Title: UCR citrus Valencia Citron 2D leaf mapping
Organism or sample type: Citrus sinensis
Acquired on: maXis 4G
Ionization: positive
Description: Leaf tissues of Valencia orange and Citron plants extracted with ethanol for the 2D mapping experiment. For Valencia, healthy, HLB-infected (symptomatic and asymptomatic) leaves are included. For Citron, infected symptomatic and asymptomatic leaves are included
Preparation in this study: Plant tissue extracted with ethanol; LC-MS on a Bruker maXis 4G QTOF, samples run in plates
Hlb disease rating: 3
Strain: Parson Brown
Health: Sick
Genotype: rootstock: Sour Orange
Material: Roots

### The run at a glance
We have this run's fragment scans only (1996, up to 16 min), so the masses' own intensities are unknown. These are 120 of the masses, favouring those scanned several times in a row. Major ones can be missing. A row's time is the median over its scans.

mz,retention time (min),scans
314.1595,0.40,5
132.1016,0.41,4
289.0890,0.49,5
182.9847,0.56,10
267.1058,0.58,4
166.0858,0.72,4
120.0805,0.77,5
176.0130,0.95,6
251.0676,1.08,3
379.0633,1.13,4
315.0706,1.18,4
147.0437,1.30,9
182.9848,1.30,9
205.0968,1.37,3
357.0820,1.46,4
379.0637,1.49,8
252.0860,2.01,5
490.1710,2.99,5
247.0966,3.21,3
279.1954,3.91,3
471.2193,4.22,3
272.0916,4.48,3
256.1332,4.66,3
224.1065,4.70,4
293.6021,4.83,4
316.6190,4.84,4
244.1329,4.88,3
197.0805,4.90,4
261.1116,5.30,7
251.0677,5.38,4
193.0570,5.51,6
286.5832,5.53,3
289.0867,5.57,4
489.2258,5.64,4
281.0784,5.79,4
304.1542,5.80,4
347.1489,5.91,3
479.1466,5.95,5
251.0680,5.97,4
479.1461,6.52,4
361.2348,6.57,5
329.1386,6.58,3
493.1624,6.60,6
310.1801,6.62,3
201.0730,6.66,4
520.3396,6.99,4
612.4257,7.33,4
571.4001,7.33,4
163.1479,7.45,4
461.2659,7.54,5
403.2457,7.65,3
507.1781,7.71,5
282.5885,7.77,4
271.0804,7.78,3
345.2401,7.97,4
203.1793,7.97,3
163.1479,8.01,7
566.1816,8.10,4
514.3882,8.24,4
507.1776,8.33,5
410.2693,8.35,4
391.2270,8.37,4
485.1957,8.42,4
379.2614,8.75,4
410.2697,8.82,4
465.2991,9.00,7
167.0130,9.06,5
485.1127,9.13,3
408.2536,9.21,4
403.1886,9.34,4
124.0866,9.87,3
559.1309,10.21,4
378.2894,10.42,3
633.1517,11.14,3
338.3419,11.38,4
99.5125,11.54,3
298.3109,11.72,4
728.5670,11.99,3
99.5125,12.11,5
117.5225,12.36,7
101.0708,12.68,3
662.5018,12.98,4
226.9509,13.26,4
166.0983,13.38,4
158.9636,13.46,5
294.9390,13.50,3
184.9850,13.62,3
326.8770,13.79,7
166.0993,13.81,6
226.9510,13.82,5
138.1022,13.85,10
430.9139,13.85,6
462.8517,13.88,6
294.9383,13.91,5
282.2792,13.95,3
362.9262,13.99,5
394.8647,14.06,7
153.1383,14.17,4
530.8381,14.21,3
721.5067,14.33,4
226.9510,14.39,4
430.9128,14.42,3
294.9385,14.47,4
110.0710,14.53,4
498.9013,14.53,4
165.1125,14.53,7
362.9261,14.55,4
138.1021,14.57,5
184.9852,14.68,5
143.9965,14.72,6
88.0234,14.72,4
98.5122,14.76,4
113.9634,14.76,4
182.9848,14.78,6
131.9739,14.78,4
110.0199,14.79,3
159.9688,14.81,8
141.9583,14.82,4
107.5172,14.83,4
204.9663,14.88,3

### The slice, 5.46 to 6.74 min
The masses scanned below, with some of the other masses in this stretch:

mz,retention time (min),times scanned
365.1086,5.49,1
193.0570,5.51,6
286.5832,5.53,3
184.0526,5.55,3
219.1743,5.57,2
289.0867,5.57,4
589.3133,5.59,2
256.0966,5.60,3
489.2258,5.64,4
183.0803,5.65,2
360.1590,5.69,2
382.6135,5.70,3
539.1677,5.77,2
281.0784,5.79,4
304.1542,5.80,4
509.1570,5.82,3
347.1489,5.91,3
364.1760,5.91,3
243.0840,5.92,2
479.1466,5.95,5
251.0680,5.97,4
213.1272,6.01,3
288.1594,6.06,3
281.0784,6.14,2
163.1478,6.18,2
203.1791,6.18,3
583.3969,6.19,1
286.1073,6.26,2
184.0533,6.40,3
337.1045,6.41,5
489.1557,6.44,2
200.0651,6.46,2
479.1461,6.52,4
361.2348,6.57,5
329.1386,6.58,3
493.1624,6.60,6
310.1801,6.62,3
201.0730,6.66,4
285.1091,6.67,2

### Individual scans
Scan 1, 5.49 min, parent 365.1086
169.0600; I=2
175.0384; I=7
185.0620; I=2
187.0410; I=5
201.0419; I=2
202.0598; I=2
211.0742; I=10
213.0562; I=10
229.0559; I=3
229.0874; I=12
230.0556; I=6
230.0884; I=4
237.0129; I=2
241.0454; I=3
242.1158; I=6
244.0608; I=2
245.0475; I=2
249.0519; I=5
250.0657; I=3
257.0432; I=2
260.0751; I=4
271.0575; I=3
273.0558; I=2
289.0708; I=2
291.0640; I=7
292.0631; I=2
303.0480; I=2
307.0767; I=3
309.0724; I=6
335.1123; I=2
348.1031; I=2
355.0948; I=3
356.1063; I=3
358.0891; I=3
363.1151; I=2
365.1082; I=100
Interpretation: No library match. Candidate ion formulas, none certain: C15H17N4O7+, score 0.18.

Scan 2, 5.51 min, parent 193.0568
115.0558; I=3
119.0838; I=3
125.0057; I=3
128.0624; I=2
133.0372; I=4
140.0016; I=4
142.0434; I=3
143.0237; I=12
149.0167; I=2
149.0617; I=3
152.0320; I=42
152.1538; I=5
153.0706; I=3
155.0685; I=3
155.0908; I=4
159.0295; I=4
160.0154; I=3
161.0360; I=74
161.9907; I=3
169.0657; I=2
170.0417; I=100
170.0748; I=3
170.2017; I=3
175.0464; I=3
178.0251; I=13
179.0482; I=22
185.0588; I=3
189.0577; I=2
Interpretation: Likely calcium adduct ion: CaC6H17O2S+.

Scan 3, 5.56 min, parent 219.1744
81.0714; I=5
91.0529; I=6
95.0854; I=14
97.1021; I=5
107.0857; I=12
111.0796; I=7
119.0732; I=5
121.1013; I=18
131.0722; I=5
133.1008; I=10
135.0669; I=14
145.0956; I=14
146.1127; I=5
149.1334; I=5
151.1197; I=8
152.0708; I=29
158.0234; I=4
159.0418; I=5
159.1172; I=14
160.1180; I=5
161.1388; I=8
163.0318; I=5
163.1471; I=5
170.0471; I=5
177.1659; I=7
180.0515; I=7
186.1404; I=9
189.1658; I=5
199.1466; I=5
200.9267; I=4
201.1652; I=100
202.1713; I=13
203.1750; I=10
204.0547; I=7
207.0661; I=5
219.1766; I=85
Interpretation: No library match. Candidate ion formulas, none certain: C15H23O+, score 0.92. If C15H23O+: fragment formulas: 201.1652 C15H21+, 163.1471 C12H19+, 159.1172 C12H15+, 149.1334 C11H17+, 133.1008 C10H13+, 121.1013 C9H13+, 111.0796 C7H11O+, 107.0857 C8H11+, 97.1021 C7H13+, 95.0854 C7H11+, 91.0529 C7H7+.

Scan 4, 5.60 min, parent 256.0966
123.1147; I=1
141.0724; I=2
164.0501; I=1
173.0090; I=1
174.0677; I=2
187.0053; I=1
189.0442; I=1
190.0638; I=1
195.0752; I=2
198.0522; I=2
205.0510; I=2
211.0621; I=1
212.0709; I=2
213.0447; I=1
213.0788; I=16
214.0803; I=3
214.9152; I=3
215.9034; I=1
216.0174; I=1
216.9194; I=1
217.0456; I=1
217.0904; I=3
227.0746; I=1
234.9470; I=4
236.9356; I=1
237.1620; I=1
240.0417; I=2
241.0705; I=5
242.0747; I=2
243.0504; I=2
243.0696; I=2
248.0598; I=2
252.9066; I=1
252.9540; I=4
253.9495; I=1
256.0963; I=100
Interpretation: C15H14NO3+; most likely C15H13NO3 as [M+H]+. No structure assigned.

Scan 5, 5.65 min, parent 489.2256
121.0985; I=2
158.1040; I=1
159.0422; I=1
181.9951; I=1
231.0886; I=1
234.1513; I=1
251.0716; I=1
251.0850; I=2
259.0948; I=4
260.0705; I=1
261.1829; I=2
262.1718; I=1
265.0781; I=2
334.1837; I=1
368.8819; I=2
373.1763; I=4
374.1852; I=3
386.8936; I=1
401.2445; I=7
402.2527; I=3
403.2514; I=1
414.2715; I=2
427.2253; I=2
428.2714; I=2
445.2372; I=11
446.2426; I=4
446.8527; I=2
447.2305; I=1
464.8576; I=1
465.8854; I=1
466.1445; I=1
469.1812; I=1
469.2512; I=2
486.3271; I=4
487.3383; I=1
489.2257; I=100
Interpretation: C28H34NaO6+; most likely C28H34O6 as [M+Na]+. No structure assigned. This scan alone may not settle the call.
Fragment ions:
- 489.2257: C28H34NaO6+ precursor
- 445.2372: C27H34NaO4+
- 427.2253: C27H32NaO3+
- 251.0716: C16H11O3+
- 159.0422: C8H8NaO2+

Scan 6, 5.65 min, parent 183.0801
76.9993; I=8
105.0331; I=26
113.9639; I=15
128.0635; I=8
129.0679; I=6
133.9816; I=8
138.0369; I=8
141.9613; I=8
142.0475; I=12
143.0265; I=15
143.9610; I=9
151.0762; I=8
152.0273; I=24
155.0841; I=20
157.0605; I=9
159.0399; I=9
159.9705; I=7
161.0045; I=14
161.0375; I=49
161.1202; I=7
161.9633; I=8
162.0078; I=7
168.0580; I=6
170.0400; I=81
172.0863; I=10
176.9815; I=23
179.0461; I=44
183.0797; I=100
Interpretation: Best ion formula, uncertain: C13H11O+. This scan alone may not settle the call. Some main peaks are unassigned, so the spectrum may be mixed.

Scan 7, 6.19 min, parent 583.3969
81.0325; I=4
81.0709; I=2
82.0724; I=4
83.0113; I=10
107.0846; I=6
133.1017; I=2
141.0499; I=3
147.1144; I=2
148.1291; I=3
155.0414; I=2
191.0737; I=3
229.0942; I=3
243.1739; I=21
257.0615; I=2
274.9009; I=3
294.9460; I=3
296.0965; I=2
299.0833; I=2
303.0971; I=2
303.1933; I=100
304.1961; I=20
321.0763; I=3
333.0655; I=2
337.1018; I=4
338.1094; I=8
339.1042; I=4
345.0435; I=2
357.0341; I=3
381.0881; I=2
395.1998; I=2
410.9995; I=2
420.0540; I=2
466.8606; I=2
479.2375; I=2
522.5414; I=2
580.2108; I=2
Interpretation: Composition C34H56NaO6+; not identified further. This scan alone may not settle the call.
Fragment ions:
- 107.0846: C8H11+

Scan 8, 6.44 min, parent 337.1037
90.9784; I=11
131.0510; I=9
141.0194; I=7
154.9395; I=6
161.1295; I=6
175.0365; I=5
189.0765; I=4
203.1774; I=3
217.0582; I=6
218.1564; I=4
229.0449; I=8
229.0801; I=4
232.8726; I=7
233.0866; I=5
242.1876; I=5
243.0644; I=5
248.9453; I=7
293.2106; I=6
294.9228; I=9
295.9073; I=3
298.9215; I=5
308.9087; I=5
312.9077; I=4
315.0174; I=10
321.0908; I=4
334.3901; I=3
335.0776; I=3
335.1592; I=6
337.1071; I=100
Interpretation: Best ion formula, uncertain: C18H18NaO5+. This ion alone may not settle the call.

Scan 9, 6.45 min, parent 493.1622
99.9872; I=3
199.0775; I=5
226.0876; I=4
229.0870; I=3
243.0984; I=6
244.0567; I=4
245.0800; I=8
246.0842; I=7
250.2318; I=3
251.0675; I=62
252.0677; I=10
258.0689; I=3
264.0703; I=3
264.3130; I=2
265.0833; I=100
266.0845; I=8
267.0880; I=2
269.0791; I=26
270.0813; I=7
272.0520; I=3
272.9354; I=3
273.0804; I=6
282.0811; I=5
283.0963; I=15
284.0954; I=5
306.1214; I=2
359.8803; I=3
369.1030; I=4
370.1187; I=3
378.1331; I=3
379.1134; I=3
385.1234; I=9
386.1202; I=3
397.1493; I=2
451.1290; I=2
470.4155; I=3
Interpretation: C29H26NaO6+; most likely C29H26O6 as [M+Na]+. No structure assigned. This scan alone may not settle the call.
Fragment ions:
- 385.1234: C28H17O2+
- 251.0675: C14H12NaO3+
- 243.0984: C13H16NaO3+

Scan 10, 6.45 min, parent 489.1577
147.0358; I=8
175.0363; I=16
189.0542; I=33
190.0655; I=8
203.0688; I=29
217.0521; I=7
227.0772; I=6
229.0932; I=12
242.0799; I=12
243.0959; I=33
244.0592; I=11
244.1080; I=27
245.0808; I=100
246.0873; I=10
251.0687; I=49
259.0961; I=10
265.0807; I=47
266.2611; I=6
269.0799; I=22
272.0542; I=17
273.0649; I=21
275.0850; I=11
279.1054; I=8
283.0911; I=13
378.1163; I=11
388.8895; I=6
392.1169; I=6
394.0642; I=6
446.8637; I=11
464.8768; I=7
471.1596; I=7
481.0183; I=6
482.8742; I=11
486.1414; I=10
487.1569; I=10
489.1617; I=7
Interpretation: Composition C28H25O8+; not identified further. Class: Coumarins and derivatives. This scan alone may not settle the call.
Fragment ions:
- 269.0799: C16H13O4+
- 259.0961: C15H15O4+
- 251.0687: C16H11O3+
- 245.0808: C14H13O4+
- 203.0688: C12H11O3+
- 189.0542: C11H9O3+

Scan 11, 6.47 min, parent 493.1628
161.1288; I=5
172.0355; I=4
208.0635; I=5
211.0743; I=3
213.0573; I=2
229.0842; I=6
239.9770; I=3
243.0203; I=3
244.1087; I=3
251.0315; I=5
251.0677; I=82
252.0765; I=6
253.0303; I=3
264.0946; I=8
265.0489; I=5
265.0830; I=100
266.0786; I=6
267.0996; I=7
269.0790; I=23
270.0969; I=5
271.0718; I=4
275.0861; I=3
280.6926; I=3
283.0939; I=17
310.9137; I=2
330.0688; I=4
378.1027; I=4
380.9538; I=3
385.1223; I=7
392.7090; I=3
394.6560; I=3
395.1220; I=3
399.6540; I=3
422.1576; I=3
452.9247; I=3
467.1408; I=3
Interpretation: C29H26NaO6+; most likely C29H26O6 as [M+Na]+. No structure assigned. This scan alone may not settle the call.
Fragment ions:
- 271.0718: C17H12NaO2+
- 265.0830: C15H14NaO3+

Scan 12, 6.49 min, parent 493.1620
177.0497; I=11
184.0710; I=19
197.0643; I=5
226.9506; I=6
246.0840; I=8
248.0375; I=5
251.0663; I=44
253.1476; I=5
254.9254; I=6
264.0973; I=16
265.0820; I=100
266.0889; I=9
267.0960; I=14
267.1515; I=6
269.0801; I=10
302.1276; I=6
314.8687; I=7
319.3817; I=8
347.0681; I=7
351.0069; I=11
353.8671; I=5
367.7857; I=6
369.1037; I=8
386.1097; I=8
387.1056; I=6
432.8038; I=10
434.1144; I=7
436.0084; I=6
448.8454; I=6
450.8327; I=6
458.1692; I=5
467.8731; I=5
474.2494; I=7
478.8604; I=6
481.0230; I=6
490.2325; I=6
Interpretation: C29H26NaO6+; most likely C29H26O6 as [M+Na]+. No structure assigned. This scan alone may not settle the call.
Fragment ions:
- 347.0681: C22H12NaO3+
- 265.0820: C15H14NaO3+
- 251.0663: C14H12NaO3+

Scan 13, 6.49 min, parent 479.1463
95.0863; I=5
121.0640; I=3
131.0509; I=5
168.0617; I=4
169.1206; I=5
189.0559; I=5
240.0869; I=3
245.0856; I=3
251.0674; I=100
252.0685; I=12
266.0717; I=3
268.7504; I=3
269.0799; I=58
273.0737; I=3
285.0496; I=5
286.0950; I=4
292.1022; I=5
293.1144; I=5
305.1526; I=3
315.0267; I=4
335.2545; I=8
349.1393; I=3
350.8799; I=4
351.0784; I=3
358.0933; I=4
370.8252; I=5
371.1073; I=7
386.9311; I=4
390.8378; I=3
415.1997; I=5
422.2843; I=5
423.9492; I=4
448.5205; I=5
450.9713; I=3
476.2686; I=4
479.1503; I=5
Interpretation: Composition C28H24NaO6+; not identified further. This scan alone may not settle the call.
Fragment ions:
- 479.1503: C28H24NaO6+ precursor
- 371.1073: C27H15O2+
- 285.0496: C17H10NaO3+
- 251.0674: C14H12NaO3+
- 189.0559: C11H9O3+
- 95.0863: C7H11+

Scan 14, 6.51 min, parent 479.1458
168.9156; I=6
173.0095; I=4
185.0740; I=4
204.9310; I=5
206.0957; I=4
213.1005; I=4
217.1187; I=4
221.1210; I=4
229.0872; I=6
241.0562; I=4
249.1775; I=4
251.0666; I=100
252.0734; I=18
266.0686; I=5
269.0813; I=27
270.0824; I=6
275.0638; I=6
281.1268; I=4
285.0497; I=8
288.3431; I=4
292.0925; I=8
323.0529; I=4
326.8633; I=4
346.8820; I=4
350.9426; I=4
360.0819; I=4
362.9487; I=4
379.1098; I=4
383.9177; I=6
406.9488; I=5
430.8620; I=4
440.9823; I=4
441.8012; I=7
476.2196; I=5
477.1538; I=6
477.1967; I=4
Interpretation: Composition C28H24NaO6+; not identified further. This scan alone may not settle the call.
Fragment ions:
- 285.0497: C17H10NaO3+
- 269.0813: C16H13O4+
- 251.0666: C14H12NaO3+
- 229.0872: C14H13O3+

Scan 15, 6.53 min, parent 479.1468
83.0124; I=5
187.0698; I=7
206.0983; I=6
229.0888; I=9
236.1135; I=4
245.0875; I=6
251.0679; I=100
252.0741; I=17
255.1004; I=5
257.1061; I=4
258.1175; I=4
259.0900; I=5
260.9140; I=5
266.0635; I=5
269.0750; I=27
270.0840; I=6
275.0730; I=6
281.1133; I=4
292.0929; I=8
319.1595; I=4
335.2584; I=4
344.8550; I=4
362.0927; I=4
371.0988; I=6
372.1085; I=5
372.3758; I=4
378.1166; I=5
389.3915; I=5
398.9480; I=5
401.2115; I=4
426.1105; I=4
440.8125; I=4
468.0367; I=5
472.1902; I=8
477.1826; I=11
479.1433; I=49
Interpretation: Composition C28H24NaO6+; not identified further. This scan alone may not settle the call.
Fragment ions:
- 479.1433: C28H24NaO6+ precursor
- 83.0124: C4H3O2+

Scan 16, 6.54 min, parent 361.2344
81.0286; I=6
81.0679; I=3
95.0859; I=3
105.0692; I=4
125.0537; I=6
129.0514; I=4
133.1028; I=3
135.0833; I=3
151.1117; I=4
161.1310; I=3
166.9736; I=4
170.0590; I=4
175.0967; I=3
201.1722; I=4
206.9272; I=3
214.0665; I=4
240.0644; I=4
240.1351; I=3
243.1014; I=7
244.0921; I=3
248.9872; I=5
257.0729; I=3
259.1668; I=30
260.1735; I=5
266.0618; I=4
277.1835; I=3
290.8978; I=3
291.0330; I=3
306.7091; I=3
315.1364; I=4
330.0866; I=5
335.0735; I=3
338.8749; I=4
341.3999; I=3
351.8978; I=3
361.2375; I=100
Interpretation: Best ion formula, uncertain: C20H34NaO4+.

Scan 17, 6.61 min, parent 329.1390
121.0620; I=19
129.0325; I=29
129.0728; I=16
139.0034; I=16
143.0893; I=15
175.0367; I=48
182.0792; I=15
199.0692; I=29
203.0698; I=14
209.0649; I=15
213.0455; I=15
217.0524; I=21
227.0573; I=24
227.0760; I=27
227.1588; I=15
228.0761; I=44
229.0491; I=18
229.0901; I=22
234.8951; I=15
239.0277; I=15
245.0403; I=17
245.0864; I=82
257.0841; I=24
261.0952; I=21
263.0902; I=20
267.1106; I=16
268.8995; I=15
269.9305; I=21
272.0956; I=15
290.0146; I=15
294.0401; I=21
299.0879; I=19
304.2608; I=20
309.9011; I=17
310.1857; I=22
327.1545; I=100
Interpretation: Best ion formula, uncertain: C19H21O5+. Some main peaks are unassigned, so the spectrum may be mixed.

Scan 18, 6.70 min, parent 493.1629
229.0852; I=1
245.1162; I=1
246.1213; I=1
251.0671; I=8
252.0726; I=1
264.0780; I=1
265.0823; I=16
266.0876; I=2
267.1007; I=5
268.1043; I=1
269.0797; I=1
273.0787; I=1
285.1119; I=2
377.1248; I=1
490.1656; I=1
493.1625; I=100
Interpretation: C29H26NaO6+; most likely C29H26O6 as [M+Na]+. No structure assigned. This scan alone may not settle the call.
Fragment ions:
- 493.1625: C29H26NaO6+ precursor
- 265.0823: C15H14NaO3+
- 251.0671: C14H12NaO3+

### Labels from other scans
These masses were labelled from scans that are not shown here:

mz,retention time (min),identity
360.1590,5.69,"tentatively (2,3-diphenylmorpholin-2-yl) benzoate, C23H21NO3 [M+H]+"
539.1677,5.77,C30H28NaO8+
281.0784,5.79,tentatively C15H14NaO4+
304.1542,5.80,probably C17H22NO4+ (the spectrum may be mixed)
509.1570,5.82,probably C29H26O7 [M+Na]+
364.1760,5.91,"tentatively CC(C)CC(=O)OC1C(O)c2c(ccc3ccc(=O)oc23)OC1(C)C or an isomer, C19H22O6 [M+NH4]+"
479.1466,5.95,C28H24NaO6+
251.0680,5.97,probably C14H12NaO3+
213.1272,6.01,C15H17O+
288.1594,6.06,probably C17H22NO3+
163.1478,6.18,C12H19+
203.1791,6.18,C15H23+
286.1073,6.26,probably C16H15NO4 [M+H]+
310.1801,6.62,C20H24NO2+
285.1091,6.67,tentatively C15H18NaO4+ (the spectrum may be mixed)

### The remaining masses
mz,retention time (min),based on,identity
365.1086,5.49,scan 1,no label
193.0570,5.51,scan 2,probably a calcium adduct ion
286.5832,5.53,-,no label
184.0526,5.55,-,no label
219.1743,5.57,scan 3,no label
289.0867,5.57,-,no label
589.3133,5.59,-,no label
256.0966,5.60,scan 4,probably C15H13NO3 [M+H]+
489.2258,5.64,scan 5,probably C28H34O6 [M+Na]+
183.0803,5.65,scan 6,tentatively C13H11O+ (the spectrum may be mixed)
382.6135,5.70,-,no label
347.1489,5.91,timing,probably [M+H]+ of the molecule that gives 364.1760 (C19H22O6)
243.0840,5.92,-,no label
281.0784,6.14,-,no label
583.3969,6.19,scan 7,probably C34H56NaO6+
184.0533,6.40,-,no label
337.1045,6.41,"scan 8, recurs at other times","tentatively C18H18NaO5+ (perhaps background, or a peak's tail)"
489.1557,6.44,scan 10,probably C28H25O8+
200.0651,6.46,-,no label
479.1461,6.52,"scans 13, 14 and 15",probably C28H24NaO6+
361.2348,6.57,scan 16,tentatively C20H34NaO4+
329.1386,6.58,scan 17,tentatively C19H21O5+ (the spectrum may be mixed)
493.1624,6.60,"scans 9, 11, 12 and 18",probably C29H26O6 [M+Na]+
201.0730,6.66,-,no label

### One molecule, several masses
- At 5.91 min, 2 masses probably come from one molecule, tentatively CC(C)CC(=O)OC1C(O)c2c(ccc3ccc(=O)oc23)OC1(C)C or an isomer (C19H22O6): 364.1760 [M+NH4]+ and 347.1489 [M+H]+.